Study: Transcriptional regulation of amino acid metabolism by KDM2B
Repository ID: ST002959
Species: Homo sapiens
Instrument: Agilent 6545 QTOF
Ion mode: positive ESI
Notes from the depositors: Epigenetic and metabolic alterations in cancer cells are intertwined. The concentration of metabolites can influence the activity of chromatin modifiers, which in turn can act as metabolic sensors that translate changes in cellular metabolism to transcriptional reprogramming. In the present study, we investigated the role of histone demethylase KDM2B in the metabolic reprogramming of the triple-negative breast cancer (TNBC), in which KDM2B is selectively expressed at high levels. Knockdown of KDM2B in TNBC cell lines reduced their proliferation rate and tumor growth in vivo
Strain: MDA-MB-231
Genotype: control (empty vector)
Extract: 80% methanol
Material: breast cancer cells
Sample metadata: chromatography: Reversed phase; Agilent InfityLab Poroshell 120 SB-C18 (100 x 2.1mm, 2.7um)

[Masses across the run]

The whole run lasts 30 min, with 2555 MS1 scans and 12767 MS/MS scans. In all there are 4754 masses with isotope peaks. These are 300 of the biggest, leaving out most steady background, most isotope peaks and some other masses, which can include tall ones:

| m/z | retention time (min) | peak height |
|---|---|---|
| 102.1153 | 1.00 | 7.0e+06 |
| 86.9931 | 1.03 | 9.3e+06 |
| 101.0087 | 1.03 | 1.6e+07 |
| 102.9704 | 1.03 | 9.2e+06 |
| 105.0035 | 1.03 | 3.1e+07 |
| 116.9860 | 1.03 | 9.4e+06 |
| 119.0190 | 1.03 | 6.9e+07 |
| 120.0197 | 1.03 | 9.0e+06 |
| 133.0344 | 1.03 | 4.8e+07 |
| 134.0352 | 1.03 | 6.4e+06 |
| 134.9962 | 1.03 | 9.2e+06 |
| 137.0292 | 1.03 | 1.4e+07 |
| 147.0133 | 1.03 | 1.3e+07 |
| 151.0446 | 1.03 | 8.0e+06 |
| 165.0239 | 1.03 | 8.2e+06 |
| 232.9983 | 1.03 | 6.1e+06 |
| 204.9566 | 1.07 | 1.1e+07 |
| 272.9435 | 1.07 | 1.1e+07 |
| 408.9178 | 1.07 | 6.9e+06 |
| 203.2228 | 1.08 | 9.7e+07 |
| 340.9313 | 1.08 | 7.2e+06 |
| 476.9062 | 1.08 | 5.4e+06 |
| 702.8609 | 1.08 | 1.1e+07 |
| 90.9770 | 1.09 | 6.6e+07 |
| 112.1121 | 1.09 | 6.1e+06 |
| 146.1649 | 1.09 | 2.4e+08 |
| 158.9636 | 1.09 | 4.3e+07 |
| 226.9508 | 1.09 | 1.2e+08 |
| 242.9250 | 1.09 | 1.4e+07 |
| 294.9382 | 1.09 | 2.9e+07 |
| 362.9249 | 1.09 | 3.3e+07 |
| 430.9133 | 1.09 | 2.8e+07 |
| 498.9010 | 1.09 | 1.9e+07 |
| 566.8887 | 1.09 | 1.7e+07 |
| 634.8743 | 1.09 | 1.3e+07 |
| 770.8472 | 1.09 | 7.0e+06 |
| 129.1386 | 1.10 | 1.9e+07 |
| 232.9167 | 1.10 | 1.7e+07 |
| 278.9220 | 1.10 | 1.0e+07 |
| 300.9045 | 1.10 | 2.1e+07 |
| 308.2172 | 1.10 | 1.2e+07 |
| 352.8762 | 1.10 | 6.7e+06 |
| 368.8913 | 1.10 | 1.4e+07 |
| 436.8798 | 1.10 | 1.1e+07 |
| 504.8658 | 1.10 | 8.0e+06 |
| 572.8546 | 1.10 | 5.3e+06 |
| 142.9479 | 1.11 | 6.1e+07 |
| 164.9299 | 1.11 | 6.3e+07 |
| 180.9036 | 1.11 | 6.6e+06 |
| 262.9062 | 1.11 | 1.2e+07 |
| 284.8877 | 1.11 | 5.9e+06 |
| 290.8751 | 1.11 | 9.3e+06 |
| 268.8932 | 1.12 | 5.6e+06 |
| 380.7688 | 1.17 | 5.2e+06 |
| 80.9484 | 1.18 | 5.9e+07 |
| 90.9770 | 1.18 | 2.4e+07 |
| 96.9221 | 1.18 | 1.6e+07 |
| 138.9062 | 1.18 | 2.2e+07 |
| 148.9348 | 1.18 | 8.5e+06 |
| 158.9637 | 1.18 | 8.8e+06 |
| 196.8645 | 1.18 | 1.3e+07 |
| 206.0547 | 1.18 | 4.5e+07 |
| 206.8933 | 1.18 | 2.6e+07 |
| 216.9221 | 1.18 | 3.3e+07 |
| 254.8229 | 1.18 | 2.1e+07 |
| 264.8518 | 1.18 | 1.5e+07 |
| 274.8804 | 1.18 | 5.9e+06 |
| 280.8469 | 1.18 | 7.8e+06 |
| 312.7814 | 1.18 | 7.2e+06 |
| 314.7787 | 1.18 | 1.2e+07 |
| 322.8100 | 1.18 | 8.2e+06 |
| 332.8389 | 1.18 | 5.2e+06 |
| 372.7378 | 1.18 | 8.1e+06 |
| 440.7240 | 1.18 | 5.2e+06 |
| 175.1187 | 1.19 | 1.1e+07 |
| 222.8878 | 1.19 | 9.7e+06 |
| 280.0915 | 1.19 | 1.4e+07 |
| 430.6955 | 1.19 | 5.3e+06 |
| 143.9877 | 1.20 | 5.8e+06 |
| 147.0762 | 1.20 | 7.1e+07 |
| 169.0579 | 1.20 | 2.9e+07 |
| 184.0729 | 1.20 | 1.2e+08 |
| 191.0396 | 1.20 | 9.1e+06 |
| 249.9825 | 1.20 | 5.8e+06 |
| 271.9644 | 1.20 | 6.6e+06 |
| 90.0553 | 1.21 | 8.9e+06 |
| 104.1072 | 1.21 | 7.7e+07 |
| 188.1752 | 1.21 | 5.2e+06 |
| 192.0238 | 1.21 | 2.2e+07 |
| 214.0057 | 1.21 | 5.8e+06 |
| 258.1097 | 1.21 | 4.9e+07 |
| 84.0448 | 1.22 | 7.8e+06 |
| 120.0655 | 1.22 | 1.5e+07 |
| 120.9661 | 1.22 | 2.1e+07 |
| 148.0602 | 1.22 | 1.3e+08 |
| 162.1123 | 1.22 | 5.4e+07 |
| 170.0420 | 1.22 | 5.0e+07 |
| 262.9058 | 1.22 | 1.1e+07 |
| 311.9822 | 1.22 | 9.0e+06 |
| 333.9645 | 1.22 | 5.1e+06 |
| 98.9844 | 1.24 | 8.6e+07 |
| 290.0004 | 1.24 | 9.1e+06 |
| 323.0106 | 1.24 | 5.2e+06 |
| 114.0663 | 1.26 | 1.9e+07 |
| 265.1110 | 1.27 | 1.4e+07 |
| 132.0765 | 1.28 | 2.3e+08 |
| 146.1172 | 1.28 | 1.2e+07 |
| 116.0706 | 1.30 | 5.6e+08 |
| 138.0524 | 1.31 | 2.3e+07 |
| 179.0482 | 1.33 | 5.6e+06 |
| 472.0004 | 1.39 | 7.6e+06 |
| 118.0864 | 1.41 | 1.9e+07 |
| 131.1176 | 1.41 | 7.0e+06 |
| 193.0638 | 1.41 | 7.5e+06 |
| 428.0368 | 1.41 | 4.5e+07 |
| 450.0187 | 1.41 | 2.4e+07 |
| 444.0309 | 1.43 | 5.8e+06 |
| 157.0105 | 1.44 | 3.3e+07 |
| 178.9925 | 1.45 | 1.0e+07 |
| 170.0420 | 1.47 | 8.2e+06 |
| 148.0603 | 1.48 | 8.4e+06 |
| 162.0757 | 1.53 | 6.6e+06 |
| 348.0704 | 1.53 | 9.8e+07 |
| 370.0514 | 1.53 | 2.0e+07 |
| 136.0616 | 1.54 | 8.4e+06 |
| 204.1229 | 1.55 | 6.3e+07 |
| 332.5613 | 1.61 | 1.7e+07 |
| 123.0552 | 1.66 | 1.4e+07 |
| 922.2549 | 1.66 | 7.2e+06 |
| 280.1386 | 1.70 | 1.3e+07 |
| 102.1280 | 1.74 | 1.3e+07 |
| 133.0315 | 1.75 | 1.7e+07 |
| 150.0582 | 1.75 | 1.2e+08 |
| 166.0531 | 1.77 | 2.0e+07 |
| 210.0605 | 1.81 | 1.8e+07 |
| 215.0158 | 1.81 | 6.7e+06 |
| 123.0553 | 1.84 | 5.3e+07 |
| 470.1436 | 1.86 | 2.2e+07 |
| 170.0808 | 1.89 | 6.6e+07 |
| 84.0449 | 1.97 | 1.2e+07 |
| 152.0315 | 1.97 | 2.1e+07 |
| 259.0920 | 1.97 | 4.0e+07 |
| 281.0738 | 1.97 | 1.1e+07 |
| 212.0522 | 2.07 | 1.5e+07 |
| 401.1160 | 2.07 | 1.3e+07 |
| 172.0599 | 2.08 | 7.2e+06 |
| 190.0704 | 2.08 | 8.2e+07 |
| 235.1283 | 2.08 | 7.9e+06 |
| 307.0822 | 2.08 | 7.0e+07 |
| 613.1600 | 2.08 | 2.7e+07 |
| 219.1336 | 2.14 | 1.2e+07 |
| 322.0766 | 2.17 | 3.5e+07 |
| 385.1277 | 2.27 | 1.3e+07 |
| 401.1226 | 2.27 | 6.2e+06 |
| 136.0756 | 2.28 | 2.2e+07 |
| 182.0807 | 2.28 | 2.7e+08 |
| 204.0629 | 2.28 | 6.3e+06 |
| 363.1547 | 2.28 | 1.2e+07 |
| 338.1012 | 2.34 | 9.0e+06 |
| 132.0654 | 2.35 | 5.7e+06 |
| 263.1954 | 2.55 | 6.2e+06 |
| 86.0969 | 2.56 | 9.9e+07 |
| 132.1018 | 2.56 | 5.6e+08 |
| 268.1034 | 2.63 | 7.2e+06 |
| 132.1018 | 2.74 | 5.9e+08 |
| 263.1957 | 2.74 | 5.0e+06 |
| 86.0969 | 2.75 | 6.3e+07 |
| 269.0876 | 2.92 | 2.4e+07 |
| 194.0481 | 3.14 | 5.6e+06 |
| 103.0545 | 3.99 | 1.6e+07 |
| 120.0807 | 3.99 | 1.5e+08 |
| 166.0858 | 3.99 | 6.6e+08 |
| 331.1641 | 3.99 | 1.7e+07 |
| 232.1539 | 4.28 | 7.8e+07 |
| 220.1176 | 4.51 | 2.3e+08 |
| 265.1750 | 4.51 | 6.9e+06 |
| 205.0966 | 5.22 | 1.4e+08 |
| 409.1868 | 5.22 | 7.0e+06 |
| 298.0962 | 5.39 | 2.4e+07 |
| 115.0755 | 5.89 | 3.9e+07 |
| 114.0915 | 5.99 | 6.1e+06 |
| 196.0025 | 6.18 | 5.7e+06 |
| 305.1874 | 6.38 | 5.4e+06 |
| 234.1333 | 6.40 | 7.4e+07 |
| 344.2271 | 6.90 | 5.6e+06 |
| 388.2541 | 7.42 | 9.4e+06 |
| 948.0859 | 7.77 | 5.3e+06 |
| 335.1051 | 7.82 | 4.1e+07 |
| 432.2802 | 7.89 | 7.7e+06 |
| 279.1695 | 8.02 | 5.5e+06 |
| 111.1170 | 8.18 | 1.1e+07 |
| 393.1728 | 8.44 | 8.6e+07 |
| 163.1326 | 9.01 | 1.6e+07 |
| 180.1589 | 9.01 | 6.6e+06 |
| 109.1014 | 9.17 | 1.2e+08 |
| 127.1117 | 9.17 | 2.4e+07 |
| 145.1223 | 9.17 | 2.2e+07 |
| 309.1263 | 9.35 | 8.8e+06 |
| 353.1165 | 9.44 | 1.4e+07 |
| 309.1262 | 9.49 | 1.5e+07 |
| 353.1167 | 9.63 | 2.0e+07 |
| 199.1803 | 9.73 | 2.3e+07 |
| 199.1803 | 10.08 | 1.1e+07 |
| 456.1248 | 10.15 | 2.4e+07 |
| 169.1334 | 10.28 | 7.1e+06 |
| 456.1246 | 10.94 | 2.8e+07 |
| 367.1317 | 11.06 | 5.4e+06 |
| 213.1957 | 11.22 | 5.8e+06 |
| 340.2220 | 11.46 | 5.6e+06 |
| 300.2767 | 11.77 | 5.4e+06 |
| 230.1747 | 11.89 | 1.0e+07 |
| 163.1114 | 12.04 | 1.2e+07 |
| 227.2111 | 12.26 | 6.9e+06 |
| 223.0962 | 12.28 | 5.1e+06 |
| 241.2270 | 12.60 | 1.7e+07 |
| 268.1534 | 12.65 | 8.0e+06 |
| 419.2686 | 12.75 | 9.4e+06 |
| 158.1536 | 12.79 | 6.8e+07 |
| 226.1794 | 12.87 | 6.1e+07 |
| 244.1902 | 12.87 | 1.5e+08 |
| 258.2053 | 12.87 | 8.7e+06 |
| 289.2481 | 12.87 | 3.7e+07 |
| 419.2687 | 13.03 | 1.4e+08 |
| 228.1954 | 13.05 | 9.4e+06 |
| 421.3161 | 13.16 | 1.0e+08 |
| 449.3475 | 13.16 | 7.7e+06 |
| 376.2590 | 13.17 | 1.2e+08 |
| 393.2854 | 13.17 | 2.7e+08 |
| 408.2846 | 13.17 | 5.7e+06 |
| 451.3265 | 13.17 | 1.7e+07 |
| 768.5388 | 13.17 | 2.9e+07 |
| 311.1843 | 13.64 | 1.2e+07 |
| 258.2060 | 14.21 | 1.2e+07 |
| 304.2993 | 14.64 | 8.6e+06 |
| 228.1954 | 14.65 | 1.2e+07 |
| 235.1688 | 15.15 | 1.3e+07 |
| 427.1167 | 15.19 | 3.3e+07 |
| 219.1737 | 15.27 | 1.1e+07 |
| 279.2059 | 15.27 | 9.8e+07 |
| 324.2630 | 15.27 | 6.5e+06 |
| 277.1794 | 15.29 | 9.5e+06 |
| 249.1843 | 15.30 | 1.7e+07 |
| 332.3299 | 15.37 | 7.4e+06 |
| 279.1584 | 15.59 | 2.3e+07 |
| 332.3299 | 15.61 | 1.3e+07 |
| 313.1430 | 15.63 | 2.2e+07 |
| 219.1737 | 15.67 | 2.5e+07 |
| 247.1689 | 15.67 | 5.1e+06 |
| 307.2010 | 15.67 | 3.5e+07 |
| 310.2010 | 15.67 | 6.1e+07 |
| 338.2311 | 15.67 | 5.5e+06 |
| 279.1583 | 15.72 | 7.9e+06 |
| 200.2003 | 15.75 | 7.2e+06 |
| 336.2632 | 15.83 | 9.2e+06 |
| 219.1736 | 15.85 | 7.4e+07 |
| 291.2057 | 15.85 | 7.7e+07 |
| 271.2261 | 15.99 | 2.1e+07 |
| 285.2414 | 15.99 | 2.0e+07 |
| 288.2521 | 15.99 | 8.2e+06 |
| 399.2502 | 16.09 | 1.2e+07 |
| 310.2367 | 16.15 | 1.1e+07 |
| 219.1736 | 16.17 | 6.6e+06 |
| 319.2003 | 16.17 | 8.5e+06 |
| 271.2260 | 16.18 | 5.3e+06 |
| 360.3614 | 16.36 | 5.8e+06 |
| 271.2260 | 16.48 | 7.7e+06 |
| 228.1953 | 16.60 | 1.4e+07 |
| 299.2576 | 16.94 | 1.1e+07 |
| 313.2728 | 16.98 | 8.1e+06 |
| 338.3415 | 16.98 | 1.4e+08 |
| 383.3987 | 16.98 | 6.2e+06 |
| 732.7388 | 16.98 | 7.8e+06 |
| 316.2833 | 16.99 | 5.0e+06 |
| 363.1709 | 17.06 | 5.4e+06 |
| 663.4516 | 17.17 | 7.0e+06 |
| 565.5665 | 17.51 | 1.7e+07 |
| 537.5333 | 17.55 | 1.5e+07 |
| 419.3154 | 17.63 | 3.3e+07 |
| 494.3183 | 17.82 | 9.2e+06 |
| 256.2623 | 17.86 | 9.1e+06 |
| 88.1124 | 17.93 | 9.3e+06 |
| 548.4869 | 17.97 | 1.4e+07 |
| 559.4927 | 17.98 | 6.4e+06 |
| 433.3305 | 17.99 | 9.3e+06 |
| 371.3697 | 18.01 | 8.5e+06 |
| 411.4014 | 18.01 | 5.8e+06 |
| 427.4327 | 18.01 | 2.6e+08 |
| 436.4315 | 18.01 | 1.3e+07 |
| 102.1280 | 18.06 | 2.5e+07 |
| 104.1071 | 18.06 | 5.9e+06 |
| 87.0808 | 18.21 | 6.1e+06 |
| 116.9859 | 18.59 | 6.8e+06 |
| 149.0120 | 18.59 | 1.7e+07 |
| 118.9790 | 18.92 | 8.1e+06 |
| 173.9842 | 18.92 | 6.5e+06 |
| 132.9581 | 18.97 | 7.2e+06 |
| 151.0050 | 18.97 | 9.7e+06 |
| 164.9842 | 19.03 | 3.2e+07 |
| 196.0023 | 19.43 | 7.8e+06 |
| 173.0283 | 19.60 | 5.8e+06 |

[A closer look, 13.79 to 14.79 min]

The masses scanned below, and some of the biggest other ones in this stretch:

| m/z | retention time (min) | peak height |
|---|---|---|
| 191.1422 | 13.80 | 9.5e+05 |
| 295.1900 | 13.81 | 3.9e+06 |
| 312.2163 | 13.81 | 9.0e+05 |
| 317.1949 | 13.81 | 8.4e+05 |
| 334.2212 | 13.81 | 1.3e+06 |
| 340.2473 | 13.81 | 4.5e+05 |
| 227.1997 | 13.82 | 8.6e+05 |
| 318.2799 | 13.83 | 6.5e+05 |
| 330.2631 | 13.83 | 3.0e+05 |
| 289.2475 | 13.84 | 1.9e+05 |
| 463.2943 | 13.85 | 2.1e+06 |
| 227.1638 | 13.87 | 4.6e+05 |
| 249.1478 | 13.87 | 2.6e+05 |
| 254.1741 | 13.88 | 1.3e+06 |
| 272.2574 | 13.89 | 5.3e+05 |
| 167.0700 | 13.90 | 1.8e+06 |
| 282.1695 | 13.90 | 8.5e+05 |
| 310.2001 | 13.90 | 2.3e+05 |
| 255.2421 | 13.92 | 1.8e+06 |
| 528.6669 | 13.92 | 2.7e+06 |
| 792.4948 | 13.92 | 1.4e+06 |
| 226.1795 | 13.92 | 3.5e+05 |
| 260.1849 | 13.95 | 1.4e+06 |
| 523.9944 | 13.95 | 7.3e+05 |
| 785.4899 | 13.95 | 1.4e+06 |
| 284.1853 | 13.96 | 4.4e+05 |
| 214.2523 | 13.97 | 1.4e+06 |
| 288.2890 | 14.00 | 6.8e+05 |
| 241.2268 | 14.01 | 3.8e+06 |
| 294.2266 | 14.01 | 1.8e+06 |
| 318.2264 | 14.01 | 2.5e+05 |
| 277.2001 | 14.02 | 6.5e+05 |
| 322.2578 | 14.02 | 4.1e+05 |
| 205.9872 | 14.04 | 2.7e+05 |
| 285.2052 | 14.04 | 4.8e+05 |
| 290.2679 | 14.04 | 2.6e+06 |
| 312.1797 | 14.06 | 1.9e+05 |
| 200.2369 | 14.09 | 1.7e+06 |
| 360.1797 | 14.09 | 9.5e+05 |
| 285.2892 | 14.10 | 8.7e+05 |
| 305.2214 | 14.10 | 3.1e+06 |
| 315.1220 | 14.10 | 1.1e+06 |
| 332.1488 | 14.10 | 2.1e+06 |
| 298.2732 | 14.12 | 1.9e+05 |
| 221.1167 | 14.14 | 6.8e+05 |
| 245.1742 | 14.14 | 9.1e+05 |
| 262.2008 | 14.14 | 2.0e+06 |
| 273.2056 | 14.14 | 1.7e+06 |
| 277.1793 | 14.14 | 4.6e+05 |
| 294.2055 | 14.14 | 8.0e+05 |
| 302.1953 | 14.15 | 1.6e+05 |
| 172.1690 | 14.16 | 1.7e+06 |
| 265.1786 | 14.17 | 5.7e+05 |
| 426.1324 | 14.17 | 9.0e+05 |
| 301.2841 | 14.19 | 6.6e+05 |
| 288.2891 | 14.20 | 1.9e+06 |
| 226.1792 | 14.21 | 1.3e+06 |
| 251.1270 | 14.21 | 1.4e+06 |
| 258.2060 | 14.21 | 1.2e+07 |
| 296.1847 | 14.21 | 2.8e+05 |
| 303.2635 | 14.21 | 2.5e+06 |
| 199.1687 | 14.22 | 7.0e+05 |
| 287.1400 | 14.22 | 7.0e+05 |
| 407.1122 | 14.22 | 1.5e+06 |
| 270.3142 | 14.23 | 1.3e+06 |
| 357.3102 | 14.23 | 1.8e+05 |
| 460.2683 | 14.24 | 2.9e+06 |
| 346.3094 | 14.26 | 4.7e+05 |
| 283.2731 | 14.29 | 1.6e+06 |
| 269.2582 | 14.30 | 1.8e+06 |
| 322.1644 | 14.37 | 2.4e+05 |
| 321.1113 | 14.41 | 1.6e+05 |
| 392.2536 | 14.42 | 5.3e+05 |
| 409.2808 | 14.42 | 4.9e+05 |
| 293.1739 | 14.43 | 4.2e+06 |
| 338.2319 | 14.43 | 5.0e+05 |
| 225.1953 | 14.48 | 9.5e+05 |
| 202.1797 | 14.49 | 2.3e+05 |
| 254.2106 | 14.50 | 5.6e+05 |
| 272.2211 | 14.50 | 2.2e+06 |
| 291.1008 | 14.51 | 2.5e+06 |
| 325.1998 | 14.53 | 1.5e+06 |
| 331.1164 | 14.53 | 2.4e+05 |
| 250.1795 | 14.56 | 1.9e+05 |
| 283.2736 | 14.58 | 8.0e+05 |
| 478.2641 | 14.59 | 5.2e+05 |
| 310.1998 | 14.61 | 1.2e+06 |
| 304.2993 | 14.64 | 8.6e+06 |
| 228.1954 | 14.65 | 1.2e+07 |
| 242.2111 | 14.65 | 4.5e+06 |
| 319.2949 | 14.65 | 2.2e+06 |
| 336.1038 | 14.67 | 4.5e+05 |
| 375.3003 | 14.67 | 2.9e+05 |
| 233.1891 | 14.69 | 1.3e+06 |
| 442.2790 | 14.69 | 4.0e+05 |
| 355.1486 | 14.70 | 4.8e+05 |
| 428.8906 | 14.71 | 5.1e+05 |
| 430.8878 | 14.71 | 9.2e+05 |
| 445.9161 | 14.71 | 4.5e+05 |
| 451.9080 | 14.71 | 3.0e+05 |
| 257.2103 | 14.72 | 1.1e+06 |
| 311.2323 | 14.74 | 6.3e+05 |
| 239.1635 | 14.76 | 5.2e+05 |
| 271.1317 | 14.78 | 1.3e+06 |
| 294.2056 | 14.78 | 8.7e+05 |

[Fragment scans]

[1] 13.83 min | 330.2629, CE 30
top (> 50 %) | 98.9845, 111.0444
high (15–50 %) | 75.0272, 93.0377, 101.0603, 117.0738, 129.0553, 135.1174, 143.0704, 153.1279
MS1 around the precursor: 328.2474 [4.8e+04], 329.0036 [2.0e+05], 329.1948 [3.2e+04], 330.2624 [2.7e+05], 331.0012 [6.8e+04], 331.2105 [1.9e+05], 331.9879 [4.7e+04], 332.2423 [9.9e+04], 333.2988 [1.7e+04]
Ion C18H36NO4+, likely [M+NH4]+ of C18H32O4; structure open.
Assigned peaks:
- 101.0603 C5H9O2+
- 111.0444 C6H7O2+
- 129.0553 C6H9O3+
- 135.1174 C10H15+
- 143.0704 C7H11O3+
- 153.1279 C10H17O+

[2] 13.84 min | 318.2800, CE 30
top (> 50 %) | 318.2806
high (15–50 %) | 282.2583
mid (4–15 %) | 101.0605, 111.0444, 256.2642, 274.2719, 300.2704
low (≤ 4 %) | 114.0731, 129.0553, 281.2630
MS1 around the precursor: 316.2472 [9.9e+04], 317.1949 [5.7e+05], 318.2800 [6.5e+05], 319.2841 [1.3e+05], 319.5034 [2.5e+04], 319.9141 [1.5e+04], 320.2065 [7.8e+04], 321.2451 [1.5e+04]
Precursor loses H2O to 300.2704. Low-mass fragments fit 111.0444 C6H7O2+, 101.0605 C5H9O2+. No formula scored well. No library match.

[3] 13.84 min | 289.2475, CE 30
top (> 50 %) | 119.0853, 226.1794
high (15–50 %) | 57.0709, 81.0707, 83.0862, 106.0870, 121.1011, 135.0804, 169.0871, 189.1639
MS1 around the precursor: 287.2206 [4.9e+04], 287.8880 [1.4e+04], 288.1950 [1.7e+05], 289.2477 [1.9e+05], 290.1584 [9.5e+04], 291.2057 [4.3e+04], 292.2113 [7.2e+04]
Low-mass fragments fit 106.0870 C4H12NO2+, 83.0862 C6H11+. No formula scored well. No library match.

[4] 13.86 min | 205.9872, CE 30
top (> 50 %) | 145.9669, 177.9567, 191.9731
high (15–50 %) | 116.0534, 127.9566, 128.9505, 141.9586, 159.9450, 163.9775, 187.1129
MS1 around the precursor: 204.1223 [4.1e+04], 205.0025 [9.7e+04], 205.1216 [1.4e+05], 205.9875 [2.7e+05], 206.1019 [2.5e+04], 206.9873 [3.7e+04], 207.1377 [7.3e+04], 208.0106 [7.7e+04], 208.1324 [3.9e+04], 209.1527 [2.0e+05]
Likely inorganic or metal-containing ion.

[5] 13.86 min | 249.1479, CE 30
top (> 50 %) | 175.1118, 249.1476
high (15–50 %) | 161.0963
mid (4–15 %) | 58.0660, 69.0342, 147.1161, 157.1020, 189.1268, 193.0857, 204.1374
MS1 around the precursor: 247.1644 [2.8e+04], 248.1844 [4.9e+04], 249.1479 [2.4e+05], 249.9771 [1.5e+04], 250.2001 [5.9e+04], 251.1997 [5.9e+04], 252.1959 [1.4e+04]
Low-mass fragments fit 161.0963 C11H13O+, 157.1020 C12H13+, 69.0342 C4H5O+. No formula scored well. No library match.

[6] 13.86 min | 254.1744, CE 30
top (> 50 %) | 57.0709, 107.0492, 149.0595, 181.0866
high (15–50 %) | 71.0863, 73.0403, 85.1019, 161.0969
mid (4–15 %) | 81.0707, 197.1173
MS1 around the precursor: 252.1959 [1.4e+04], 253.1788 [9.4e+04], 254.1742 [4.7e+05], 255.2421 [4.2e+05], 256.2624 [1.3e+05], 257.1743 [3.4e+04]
Ion C14H24NO3+, likely [M+NH4]+ of C14H20O3; structure open.
Possible structures for C14H20O3 [M+NH4]+ (probability):
- methyl 3-[4-[(2-methylpropan-2-yl)oxy]phenyl]propanoate, COC(=O)CCc1ccc(OC(C)(C)C)cc1 (0.29)
- something else (0.71)
Assigned peaks:
- 57.0709 C4H9+
- 71.0863 C5H11+
- 81.0707 C6H9+
- 85.1019 C6H13+
- 107.0492 C7H7O+
- 161.0969 C11H13O+
- 181.0866 C10H13O3+
- 197.1173 C11H17O3+

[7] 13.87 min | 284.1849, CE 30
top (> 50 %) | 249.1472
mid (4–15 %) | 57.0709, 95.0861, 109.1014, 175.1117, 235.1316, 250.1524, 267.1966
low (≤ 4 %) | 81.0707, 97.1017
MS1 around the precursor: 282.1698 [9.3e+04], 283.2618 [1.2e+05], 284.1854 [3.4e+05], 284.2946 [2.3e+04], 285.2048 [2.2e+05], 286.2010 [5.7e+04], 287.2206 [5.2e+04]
Ion C15H26NO4+, likely [M+NH4]+ of C15H22O4; structure open.

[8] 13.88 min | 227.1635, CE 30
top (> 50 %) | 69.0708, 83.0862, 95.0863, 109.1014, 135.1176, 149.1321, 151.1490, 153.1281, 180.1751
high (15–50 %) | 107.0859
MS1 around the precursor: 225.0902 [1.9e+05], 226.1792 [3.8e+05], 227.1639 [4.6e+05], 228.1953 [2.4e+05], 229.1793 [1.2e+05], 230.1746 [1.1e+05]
Ion C13H23O3+, likely [M+H]+ of C13H22O3; structure open.
Possible structures for C13H22O3 [M+H]+ (probability):
- Methyl dihydrojasmonate, CCCCCC1C(=O)CCC1CC(=O)OC (0.42)
- something else (0.58)
Assigned peaks:
- 69.0708 C5H9+
- 83.0862 C6H11+
- 95.0863 C7H11+
- 107.0859 C8H11+
- 109.1014 C8H13+
- 135.1176 C10H15+
- 149.1321 C11H17+
- 151.1490 C11H19+
- 153.1281 C10H17O+

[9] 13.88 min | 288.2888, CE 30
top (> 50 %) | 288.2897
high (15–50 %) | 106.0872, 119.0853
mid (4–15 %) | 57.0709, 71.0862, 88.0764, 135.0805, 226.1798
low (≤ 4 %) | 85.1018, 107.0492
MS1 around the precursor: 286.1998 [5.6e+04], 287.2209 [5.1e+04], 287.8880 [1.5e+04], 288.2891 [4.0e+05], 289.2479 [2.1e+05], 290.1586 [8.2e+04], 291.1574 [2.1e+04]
The ion is C17H38NO2+.
Assigned peaks:
- 57.0709 C4H9+
- 71.0862 C5H11+
- 85.1018 C6H13+
- 88.0764 C4H10NO+
- 106.0872 C4H12NO2+
- 288.2897 precursor

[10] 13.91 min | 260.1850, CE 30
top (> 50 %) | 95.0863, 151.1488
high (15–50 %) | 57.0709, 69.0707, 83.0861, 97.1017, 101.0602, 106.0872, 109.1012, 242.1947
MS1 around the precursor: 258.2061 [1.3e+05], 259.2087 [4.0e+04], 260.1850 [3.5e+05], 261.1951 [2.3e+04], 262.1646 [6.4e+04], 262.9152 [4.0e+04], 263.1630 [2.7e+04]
The ion is C13H26NO4+.
Assigned peaks:
- 57.0709 C4H9+
- 69.0707 C5H9+
- 83.0861 C6H11+
- 95.0863 C7H11+
- 97.1017 C7H13+
- 101.0602 C5H9O2+
- 109.1012 C8H13+
- 151.1488 C11H19+

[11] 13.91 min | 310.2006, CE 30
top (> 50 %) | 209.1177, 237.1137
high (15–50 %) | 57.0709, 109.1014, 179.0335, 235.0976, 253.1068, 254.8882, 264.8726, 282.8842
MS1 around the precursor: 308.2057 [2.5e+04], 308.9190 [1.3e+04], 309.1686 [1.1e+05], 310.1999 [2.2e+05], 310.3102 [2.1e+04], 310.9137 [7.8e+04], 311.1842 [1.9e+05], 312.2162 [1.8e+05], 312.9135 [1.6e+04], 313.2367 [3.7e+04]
Ion C17H28NO4+, likely [M+NH4]+ of C17H24O4; structure open.
Assigned peaks:
- 57.0709 C4H9+
- 109.1014 C8H13+
- 209.1177 C12H17O3+
- 237.1137 C13H17O4+

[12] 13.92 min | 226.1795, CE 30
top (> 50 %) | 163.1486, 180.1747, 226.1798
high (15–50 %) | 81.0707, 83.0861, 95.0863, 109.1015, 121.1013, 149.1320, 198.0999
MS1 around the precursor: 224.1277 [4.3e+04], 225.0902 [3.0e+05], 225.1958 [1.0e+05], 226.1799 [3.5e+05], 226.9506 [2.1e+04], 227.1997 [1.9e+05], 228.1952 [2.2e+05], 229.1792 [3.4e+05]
The ion is C13H24NO2+.
Possible structures (probability):
- 13-amino-13-oxotridecanoic acid, NC(=O)CCCCCCCCCCCC(=O)O as [M+H-H2O]+ (in silico) (0.09)
- azacyclotetradecane-2,14-dione, O=C1CCCCCCCCCCCC(=O)N1 as [M+H]+ (0.03)
- 12-(methylamino)-12-oxododecanoic acid, CNC(=O)CCCCCCCCCCC(=O)O as [M+H-H2O]+ (0.03)
- something else (0.85)
Assigned peaks:
- 81.0707 C6H9+
- 83.0861 C6H11+
- 95.0863 C7H11+
- 109.1015 C8H13+
- 121.1013 C9H13+
- 163.1486 C12H19+
- 180.1747 C12H22N+
- 226.1798 precursor

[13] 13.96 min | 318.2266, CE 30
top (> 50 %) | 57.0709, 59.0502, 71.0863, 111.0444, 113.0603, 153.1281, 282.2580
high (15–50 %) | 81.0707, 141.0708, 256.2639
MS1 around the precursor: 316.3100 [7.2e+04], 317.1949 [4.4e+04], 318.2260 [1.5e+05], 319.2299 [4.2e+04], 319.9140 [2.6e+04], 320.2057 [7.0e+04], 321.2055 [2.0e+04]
Tentative composition C16H32NO5+.
Assigned peaks:
- 57.0709 C4H9+
- 59.0502 C3H7O+
- 71.0863 C5H11+
- 81.0707 C6H9+
- 111.0444 C6H7O2+
- 113.0603 C6H9O2+
- 141.0708 C11H9+
- 153.1281 C10H17O+

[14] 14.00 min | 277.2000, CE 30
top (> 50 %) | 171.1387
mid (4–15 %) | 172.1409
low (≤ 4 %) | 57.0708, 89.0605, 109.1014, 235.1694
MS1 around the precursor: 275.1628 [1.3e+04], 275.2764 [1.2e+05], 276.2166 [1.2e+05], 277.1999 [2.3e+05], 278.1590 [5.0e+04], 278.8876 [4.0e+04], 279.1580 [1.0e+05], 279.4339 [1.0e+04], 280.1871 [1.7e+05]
Ion C14H29O5+, likely [M+H]+ of C14H28O5; structure open. Class: Fatty Acyls.
Possible structures for C14H28O5 [M+H]+ (probability):
- 2-[2-(2-hydroxyethoxy)ethoxy]ethyl octanoate, CCCCCCCC(=O)OCCOCCOCCO (0.46)
- something else (0.54)
Assigned peaks:
- 171.1387 C10H19O2+

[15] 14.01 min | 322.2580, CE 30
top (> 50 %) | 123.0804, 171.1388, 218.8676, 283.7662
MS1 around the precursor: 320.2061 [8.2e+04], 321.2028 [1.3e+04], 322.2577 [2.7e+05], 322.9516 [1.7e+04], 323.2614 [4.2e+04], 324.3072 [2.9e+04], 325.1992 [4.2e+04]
Tentative composition C16H36NO5+.
Assigned peaks:
- 123.0804 C8H11O+
- 171.1388 C10H19O2+

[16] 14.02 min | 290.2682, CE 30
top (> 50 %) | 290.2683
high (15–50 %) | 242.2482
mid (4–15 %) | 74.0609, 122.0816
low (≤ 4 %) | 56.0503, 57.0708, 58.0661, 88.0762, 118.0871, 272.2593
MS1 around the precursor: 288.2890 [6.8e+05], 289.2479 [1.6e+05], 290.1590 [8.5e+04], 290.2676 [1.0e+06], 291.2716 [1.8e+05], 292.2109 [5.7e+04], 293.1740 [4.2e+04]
The ion is C16H36NO3+.
Assigned peaks:
- 56.0503 C3H6N+
- 57.0708 C4H9+
- 58.0661 C3H8N+
- 74.0609 C3H8NO+
- 88.0762 C4H10NO+
- 118.0871 C5H12NO2+
- 122.0816 C4H12NO3+
- 242.2482 C15H32NO+
- 272.2593 C16H34NO2+
- 290.2683 precursor

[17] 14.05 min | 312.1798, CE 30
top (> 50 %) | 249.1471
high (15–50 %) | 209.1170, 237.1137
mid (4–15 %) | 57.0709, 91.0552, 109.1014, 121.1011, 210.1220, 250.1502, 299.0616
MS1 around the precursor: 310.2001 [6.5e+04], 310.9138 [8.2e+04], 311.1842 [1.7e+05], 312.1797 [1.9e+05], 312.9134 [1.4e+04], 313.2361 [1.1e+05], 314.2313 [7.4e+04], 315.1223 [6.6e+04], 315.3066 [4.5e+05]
Tentative composition C16H26NO5+.

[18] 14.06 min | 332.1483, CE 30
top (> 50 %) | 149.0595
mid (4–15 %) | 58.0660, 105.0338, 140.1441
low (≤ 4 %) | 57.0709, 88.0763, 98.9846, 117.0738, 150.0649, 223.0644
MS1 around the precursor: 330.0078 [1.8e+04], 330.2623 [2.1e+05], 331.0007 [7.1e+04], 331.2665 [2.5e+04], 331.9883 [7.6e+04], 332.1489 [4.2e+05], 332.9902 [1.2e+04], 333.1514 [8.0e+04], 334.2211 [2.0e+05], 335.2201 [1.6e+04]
Diethylene glycol dibenzoate, O=C(OCCOCCOC(=O)c1ccccc1)c1ccccc1; C18H18O5, [M+NH4]+. No standard was run.
Possible structures for C18H18O5 [M+NH4]+ (probability):
- Diethylene glycol dibenzoate, O=C(OCCOCCOC(=O)c1ccccc1)c1ccccc1 (0.94)
- something else (0.06)
Assigned peaks:
- 105.0338 C7H5O+ benzoyl
- 149.0595 C9H9O2+

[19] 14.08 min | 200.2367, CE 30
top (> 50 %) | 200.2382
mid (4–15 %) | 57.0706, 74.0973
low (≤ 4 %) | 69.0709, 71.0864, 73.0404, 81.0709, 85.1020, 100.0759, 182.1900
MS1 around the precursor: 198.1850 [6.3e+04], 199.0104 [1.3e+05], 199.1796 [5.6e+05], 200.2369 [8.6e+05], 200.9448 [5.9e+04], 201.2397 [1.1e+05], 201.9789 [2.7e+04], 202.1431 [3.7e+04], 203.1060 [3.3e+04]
The ion is C13H30N+.
Assigned peaks:
- 57.0706 C4H9+
- 69.0709 C5H9+
- 71.0864 C5H11+
- 85.1020 C6H13+
- 200.2382 precursor

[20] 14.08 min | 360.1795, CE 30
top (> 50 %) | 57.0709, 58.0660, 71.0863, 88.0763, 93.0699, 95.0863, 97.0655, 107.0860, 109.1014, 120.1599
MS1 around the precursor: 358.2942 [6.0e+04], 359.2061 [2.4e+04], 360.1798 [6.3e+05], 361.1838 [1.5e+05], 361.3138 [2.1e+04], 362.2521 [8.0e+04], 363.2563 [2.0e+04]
Tentative composition C20H26NO5+.
Assigned peaks:
- 57.0709 C4H9+
- 58.0660 C3H8N+
- 71.0863 C5H11+
- 88.0763 C4H10NO+
- 93.0699 C7H9+
- 95.0863 C7H11+
- 97.0655 C6H9O+
- 107.0860 C8H11+
- 109.1014 C8H13+

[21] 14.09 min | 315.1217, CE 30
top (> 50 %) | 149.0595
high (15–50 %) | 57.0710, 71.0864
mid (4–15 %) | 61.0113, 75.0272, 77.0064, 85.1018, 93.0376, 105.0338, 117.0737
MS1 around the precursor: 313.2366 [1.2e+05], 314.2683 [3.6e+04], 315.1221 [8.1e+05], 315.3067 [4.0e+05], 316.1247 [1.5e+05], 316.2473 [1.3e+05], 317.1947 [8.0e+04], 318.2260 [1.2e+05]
Comes out with scan 18, and together they fit one molecule, C18H18O5, as [M+NH4]+ there and [M+H]+ here. [M+H]+ of C18H18O5; probably Diethylene glycol dibenzoate, O=C(OCCOCCOC(=O)c1ccccc1)c1ccccc1 or a near isomer.
Possible structures for C18H18O5 [M+H]+ (probability):
- Diethylene glycol dibenzoate, O=C(OCCOCCOC(=O)c1ccccc1)c1ccccc1 (0.47)
- something else (0.53)
Assigned peaks:
- 57.0710 C4H9+
- 71.0864 C5H11+
- 85.1018 C6H13+
- 105.0338 C7H5O+
- 149.0595 C9H9O2+

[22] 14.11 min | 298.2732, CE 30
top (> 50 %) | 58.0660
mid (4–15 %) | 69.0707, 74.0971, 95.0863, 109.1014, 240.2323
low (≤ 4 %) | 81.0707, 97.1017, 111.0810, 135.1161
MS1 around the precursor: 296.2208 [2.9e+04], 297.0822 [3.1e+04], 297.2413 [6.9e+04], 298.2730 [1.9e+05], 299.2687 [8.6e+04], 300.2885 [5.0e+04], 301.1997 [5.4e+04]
The ion is C18H36NO2+.
Assigned peaks:
- 58.0660 C3H8N+
- 69.0707 C5H9+
- 74.0971 C4H12N+
- 95.0863 C7H11+
- 109.1014 C8H13+
- 240.2323 C15H30NO+

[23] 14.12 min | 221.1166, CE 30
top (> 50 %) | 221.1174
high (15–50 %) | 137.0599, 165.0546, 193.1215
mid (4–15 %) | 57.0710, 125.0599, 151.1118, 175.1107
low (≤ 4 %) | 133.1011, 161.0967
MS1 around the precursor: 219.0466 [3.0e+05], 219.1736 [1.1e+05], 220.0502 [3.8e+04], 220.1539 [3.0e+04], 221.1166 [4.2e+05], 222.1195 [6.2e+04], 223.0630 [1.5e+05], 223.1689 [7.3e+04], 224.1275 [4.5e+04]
The ion is C13H17O3+.
Assigned peaks:
- 57.0710 C4H9+
- 125.0599 C7H9O2+
- 133.1011 C10H13+
- 137.0599 C8H9O2+
- 151.1118 C10H15O+
- 161.0967 C11H13O+
- 165.0546 C9H9O3+
- 221.1174 precursor

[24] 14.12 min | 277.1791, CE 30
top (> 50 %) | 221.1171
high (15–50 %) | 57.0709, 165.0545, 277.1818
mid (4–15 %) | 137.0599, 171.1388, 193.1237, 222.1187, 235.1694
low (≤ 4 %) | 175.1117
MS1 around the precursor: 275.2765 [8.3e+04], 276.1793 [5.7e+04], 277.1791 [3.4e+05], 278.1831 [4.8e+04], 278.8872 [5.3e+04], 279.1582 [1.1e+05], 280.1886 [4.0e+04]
Ion C17H25O3+, likely [M+H]+ of C17H24O3; structure open.
Assigned peaks:
- 57.0709 C4H9+
- 137.0599 C8H9O2+
- 165.0545 C9H9O3+
- 171.1388 C10H19O2+
- 193.1237 C12H17O2+
- 221.1171 C13H17O3+
- 235.1694 C15H23O2+
- 277.1818 precursor

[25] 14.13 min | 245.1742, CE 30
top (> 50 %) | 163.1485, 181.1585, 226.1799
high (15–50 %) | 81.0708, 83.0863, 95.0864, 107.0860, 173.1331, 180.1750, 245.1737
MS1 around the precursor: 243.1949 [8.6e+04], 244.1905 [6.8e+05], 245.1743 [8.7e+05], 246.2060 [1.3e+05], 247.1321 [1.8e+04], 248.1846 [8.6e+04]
Ion C13H25O4+, likely [M+H]+ of C13H24O4; structure open.
Possible structures for C13H24O4 [M+H]+ (probability):
- Brassylic acid, O=C(O)CCCCCCCCCCCC(=O)O (0.12)
- 12-methoxy-12-oxododecanoic acid, COC(=O)CCCCCCCCCCC(=O)O (0.03)
- something else (0.85)
Assigned peaks:
- 81.0708 C6H9+
- 83.0863 C6H11+
- 95.0864 C7H11+
- 107.0860 C8H11+
- 163.1485 C12H19+
- 173.1331 C13H17+
- 181.1585 C12H21O+
- 245.1737 precursor

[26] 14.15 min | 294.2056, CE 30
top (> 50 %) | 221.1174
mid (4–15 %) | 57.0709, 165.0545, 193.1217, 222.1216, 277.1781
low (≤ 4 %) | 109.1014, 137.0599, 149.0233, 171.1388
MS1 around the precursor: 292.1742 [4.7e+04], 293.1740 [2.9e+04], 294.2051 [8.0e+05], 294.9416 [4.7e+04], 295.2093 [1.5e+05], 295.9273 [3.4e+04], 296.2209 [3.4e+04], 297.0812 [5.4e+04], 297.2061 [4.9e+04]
Elutes with scan 24, and the two masses fit one molecule, C17H24O3, as [M+H]+ there and [M+NH4]+ here. The ion is then C17H28NO3+.
Assigned peaks:
- 57.0709 C4H9+
- 165.0545 C9H9O3+
- 221.1174 C13H17O3+

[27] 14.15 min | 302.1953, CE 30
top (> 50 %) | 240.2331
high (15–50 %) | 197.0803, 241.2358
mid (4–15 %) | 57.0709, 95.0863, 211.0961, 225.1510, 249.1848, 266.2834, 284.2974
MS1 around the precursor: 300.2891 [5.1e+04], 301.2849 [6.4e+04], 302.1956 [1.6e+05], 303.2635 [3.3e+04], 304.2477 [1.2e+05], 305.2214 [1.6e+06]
Tentative composition C15H28NO5+. Much of the strong signal is not assigned to this ion.

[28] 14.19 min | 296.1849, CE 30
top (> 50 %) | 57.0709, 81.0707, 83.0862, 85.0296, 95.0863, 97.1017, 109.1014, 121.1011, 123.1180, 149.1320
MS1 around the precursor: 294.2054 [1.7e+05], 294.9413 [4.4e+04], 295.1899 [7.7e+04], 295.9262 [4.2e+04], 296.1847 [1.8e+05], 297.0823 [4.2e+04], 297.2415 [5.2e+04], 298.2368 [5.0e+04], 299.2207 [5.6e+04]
The ion is C16H26NO4+.
Assigned peaks:
- 57.0709 C4H9+
- 81.0707 C6H9+
- 83.0862 C6H11+
- 85.0296 C4H5O2+
- 95.0863 C7H11+
- 97.1017 C7H13+
- 109.1014 C8H13+
- 121.1011 C9H13+
- 123.1180 C9H15+
- 149.1320 C11H17+

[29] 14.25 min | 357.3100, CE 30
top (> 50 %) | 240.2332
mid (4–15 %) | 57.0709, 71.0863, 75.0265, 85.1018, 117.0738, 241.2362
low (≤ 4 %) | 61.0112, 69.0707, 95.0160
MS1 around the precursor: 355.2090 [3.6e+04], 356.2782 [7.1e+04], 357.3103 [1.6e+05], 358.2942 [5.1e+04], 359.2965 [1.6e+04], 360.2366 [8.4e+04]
The ion is C20H41N2O3+.
Assigned peaks:
- 57.0709 C4H9+
- 71.0863 C5H11+
- 85.1018 C6H13+
- 240.2332 C15H30NO+

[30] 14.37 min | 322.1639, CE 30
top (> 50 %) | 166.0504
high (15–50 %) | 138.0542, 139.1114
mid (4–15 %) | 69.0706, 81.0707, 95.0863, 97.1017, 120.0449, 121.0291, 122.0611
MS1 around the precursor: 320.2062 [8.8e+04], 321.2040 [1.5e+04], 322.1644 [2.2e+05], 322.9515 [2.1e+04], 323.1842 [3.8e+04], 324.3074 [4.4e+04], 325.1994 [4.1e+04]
The ion is C17H24NO5+.
Assigned peaks:
- 69.0706 C5H9+
- 81.0707 C6H9+
- 95.0863 C7H11+
- 97.1017 C7H13+
- 120.0449 C7H6NO+
- 121.0291 C7H5O2+
- 122.0611 C7H8NO+
- 139.1114 C9H15O+
- 166.0504 C8H8NO3+

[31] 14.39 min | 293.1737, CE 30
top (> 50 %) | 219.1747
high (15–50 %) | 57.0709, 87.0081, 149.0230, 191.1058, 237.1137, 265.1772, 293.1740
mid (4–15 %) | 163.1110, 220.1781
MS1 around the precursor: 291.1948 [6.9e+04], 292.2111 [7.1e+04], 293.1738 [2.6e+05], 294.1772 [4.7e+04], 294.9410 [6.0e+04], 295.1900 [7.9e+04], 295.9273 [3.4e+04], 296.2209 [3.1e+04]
Ion C17H25O4+, likely [M+H]+ of C17H24O4; structure open. This scan alone may not settle the call.
Assigned peaks:
- 57.0709 C4H9+
- 87.0081 C3H3O3+
- 149.0230 C8H5O3+
- 219.1747 C15H23O+
- 237.1137 C13H17O4+
- 293.1740 precursor

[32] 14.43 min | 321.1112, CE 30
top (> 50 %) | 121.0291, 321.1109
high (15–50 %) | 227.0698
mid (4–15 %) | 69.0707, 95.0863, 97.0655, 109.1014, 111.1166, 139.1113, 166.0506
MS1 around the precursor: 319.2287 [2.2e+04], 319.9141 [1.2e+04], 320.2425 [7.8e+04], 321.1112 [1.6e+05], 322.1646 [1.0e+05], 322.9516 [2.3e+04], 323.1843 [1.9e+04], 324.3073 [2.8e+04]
Low-mass fragments fit 109.1014 C8H13+, 95.0863 C7H11+. No formula scored well. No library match.

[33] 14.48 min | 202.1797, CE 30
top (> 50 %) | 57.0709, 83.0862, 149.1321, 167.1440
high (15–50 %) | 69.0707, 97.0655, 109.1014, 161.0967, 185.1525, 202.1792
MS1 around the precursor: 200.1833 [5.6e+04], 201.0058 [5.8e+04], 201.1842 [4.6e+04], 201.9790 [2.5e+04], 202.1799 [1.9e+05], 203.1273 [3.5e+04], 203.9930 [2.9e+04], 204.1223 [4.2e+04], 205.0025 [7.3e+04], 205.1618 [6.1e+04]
The ion is C11H24NO2+.
Assigned peaks:
- 57.0709 C4H9+
- 69.0707 C5H9+
- 83.0862 C6H11+
- 97.0655 C6H9O+
- 109.1014 C8H13+
- 149.1321 C11H17+
- 167.1440 C11H19O+
- 202.1792 precursor

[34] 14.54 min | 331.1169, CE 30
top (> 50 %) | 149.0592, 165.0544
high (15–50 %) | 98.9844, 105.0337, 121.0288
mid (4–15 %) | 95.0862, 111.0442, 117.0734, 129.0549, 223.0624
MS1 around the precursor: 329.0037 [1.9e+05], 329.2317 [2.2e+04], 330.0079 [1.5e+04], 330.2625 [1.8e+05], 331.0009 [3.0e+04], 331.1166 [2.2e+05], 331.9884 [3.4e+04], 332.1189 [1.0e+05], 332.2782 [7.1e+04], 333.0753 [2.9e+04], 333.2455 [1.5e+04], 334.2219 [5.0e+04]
Low-mass fragments fit 129.0549 C6H9O3+, 111.0442 C6H7O2+, 95.0862 C7H11+. No formula scored well. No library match.

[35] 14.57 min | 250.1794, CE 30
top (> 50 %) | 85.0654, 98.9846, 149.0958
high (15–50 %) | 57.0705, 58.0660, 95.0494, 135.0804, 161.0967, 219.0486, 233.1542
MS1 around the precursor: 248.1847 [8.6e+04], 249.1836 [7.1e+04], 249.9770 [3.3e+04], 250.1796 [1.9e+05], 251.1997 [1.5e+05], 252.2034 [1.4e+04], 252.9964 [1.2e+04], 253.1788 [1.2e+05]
The ion is C15H24NO2+.
Assigned peaks:
- 57.0705 C4H9+
- 85.0654 C5H9O+
- 95.0494 C6H7O+
- 135.0804 C9H11O+
- 149.0958 C10H13O+
- 161.0967 C11H13O+
- 233.1542 C15H21O2+

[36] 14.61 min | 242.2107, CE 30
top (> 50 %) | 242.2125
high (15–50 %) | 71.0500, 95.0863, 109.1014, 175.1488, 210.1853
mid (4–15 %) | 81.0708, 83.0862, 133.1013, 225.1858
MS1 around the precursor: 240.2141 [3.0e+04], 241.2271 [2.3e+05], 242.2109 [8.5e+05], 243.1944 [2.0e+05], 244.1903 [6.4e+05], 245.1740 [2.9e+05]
The ion is C14H28NO2+.
Assigned peaks:
- 71.0500 C4H7O+
- 81.0708 C6H9+
- 83.0862 C6H11+
- 95.0863 C7H11+
- 109.1014 C8H13+
- 133.1013 C10H13+
- 175.1488 C13H19+
- 210.1853 C13H24NO+
- 225.1858 C14H25O2+
- 242.2125 precursor

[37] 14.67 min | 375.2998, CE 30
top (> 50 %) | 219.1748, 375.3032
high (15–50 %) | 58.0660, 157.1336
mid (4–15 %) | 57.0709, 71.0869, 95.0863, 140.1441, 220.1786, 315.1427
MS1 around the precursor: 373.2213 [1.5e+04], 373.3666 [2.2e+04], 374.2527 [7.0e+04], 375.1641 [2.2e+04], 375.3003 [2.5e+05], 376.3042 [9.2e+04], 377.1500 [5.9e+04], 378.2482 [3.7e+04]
The ion is C23H39N2O2+.
Assigned peaks:
- 57.0709 C4H9+
- 58.0660 C3H8N+
- 95.0863 C7H11+
- 140.1441 C9H18N+
- 157.1336 C8H17N2O+
- 219.1748 C15H23O+
- 375.3032 precursor

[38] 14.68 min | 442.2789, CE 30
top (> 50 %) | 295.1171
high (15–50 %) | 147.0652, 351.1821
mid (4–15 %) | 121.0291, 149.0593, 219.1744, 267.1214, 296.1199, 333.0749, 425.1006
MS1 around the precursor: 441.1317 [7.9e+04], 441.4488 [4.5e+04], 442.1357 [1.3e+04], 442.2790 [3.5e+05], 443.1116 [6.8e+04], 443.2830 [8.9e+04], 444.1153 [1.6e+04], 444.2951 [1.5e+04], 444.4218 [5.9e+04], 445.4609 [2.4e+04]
No formula scored well. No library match.

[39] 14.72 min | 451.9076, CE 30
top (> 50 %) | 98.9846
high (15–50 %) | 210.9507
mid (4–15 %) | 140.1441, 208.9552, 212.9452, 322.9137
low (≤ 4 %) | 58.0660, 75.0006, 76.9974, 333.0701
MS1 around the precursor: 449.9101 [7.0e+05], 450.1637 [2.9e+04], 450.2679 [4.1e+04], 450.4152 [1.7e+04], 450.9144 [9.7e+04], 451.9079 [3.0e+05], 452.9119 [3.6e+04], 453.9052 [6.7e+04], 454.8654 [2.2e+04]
Likely inorganic or metal-containing ion.

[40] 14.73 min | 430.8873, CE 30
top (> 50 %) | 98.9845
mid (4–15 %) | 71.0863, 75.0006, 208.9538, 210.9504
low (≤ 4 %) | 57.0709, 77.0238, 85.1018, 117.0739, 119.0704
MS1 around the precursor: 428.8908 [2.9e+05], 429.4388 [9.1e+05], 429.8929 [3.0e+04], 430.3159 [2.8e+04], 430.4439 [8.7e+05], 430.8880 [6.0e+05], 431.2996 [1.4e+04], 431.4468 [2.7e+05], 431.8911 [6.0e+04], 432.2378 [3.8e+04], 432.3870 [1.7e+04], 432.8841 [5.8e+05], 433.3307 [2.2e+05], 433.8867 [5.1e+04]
Likely inorganic or metal-containing ion. The spectrum may be mixed.

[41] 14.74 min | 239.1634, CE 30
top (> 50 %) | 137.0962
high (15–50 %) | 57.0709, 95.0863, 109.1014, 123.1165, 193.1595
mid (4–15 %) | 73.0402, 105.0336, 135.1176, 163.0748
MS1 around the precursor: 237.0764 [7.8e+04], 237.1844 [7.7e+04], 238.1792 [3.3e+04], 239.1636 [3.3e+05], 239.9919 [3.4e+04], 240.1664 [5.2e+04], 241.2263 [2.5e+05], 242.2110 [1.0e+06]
Ion C14H23O3+, likely [M+H]+ of C14H22O3; structure open.
Assigned peaks:
- 57.0709 C4H9+
- 95.0863 C7H11+
- 105.0336 C7H5O+
- 109.1014 C8H13+
- 123.1165 C9H15+
- 135.1176 C10H15+
- 137.0962 C9H13O+
- 193.1595 C13H21O+

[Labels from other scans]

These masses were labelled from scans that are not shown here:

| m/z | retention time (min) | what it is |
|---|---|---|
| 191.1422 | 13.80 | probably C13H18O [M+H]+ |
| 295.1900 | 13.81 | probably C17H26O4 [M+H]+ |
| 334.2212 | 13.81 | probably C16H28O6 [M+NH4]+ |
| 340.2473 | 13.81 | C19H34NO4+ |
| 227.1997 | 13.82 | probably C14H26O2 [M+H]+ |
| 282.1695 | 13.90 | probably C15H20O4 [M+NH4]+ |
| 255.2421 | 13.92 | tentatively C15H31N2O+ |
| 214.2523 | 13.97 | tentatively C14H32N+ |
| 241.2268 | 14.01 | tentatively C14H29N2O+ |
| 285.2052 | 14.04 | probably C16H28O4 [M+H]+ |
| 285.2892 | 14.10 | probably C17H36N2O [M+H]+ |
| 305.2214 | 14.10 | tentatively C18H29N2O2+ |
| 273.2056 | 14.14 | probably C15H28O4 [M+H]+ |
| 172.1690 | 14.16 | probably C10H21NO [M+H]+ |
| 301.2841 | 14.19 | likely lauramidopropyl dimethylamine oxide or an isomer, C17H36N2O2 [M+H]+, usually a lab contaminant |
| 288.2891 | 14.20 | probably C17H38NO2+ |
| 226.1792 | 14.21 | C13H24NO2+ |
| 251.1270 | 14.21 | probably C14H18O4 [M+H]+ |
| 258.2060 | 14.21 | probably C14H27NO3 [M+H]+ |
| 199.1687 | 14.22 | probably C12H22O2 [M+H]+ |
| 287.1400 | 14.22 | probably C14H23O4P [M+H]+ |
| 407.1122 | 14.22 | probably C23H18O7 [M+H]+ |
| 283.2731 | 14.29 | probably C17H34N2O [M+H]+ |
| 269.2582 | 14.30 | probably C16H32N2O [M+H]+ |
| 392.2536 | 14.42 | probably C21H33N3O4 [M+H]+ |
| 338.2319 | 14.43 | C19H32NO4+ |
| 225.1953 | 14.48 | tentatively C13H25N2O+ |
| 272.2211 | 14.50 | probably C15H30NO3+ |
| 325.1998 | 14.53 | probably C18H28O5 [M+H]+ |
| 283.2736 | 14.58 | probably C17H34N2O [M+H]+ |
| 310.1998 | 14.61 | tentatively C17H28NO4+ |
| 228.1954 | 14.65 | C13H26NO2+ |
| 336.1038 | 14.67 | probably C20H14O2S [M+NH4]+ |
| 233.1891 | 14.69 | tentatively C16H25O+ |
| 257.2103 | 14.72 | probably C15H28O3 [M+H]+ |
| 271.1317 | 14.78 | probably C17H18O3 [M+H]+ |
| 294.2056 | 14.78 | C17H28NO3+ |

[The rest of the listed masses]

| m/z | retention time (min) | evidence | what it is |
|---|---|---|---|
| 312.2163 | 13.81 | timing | probably [M+NH4]+ of the molecule that gives 295.1900 (C17H26O4) |
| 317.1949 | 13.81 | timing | probably [M+H]+ of the molecule that gives 334.2212 (C16H28O6) |
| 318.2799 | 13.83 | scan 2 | unlabelled |
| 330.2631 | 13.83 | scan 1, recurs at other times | probably C18H32O4 [M+NH4]+ (perhaps background, or a peak's tail) |
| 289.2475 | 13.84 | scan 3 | unlabelled |
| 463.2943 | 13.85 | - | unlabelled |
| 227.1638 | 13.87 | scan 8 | probably C13H22O3 [M+H]+ |
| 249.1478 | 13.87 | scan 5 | unlabelled |
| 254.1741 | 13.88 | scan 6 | probably C14H20O3 [M+NH4]+ |
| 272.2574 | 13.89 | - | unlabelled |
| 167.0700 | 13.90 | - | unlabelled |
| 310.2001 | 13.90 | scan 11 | probably C17H24O4 [M+NH4]+ |
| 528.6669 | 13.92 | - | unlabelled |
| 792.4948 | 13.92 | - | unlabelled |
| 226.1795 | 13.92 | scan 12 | C13H24NO2+ |
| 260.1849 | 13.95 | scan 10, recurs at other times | C13H26NO4+ (perhaps background, or a peak's tail) |
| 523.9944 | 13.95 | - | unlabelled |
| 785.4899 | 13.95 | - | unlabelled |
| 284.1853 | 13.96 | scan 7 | probably C15H22O4 [M+NH4]+ |
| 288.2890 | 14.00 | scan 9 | C17H38NO2+ |
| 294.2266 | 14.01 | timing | probably [M+NH4]+ of the molecule that gives 277.2001 (C14H28O5) |
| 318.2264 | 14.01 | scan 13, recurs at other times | tentatively C16H32NO5+ (perhaps background, or a peak's tail) |
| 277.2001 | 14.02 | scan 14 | probably C14H28O5 [M+H]+ |
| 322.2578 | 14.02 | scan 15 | tentatively C16H36NO5+ |
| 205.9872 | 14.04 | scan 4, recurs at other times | probably an inorganic or metal-containing ion (perhaps background, or a peak's tail) |
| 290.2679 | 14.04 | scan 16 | C16H36NO3+ |
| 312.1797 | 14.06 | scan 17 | tentatively C16H26NO5+ |
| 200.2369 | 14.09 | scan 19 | C13H30N+ |
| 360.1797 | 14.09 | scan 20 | tentatively C20H26NO5+ |
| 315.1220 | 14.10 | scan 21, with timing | probably [M+H]+ of the molecule that gives 332.1488 (Diethylene glycol dibenzoate), usually a lab contaminant |
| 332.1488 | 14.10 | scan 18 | Diethylene glycol dibenzoate, C18H18O5 [M+NH4]+, usually a lab contaminant |
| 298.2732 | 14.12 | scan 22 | C18H36NO2+ |
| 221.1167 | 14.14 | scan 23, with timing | C13H17O3+, probably an in-source fragment of the molecule that gives 294.2055 (C17H24O3) |
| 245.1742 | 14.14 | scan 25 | probably C13H24O4 [M+H]+ |
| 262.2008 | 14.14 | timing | probably [M+NH4]+ of the molecule that gives 245.1742 (C13H24O4) |
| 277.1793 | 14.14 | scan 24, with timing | probably [M+H]+ of the molecule that gives 294.2055 (C17H24O3) |
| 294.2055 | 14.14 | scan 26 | probably C17H24O3 [M+NH4]+ |
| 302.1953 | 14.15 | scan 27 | tentatively C15H28NO5+ (the spectrum may be mixed) |
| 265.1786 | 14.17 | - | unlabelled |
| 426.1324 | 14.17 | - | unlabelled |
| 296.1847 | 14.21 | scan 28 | C16H26NO4+ |
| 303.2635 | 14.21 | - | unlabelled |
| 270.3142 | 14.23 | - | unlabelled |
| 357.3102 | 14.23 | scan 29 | C20H41N2O3+ |
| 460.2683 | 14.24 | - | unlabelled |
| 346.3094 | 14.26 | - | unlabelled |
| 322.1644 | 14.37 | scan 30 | C17H24NO5+ |
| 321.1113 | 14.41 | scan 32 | unlabelled |
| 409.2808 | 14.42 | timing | probably [M+NH4]+ of the molecule that gives 392.2536 (C21H33N3O4) |
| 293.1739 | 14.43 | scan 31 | probably C17H24O4 [M+H]+ |
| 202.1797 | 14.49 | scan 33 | C11H24NO2+ |
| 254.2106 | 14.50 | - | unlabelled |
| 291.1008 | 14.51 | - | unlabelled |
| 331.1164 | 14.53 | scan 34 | unlabelled |
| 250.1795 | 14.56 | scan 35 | C15H24NO2+ |
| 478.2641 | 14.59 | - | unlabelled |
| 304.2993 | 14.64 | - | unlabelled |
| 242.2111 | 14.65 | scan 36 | C14H28NO2+ |
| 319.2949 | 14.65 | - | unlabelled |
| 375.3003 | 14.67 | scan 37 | C23H39N2O2+ |
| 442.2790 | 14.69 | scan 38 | unlabelled |
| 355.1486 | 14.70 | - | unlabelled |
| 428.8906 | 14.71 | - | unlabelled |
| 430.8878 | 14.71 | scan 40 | probably an inorganic or metal-containing ion |
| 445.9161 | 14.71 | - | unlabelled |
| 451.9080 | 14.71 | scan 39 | probably an inorganic or metal-containing ion |
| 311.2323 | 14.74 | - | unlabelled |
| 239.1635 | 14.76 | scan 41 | probably C14H22O3 [M+H]+ |

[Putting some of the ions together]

- At 13.81 min, 2 masses probably come from one molecule, C17H26O4: 295.1900 [M+H]+ and 312.2163 [M+NH4]+.
- At 13.81 min, 2 masses probably come from one molecule, C16H28O6: 334.2212 [M+NH4]+ and 317.1949 [M+H]+.
- At 14.02 min, 2 masses probably come from one molecule, C14H28O5: 277.2001 [M+H]+ and 294.2266 [M+NH4]+.
- At 14.10 min, 2 masses probably come from one molecule, Diethylene glycol dibenzoate (C18H18O5), usually a lab contaminant: 332.1488 [M+NH4]+ and 315.1220 [M+H]+.
- At 14.14 min, 2 masses probably come from one molecule, C13H24O4: 245.1742 [M+H]+ and 262.2008 [M+NH4]+.
- At 14.14 min, 3 masses probably come from one molecule, C17H24O3: 294.2055 [M+NH4]+, 277.1793 [M+H]+ and 221.1167 fragment.
- At 14.42 min, 2 masses probably come from one molecule, C21H33N3O4: 392.2536 [M+H]+ and 409.2808 [M+NH4]+.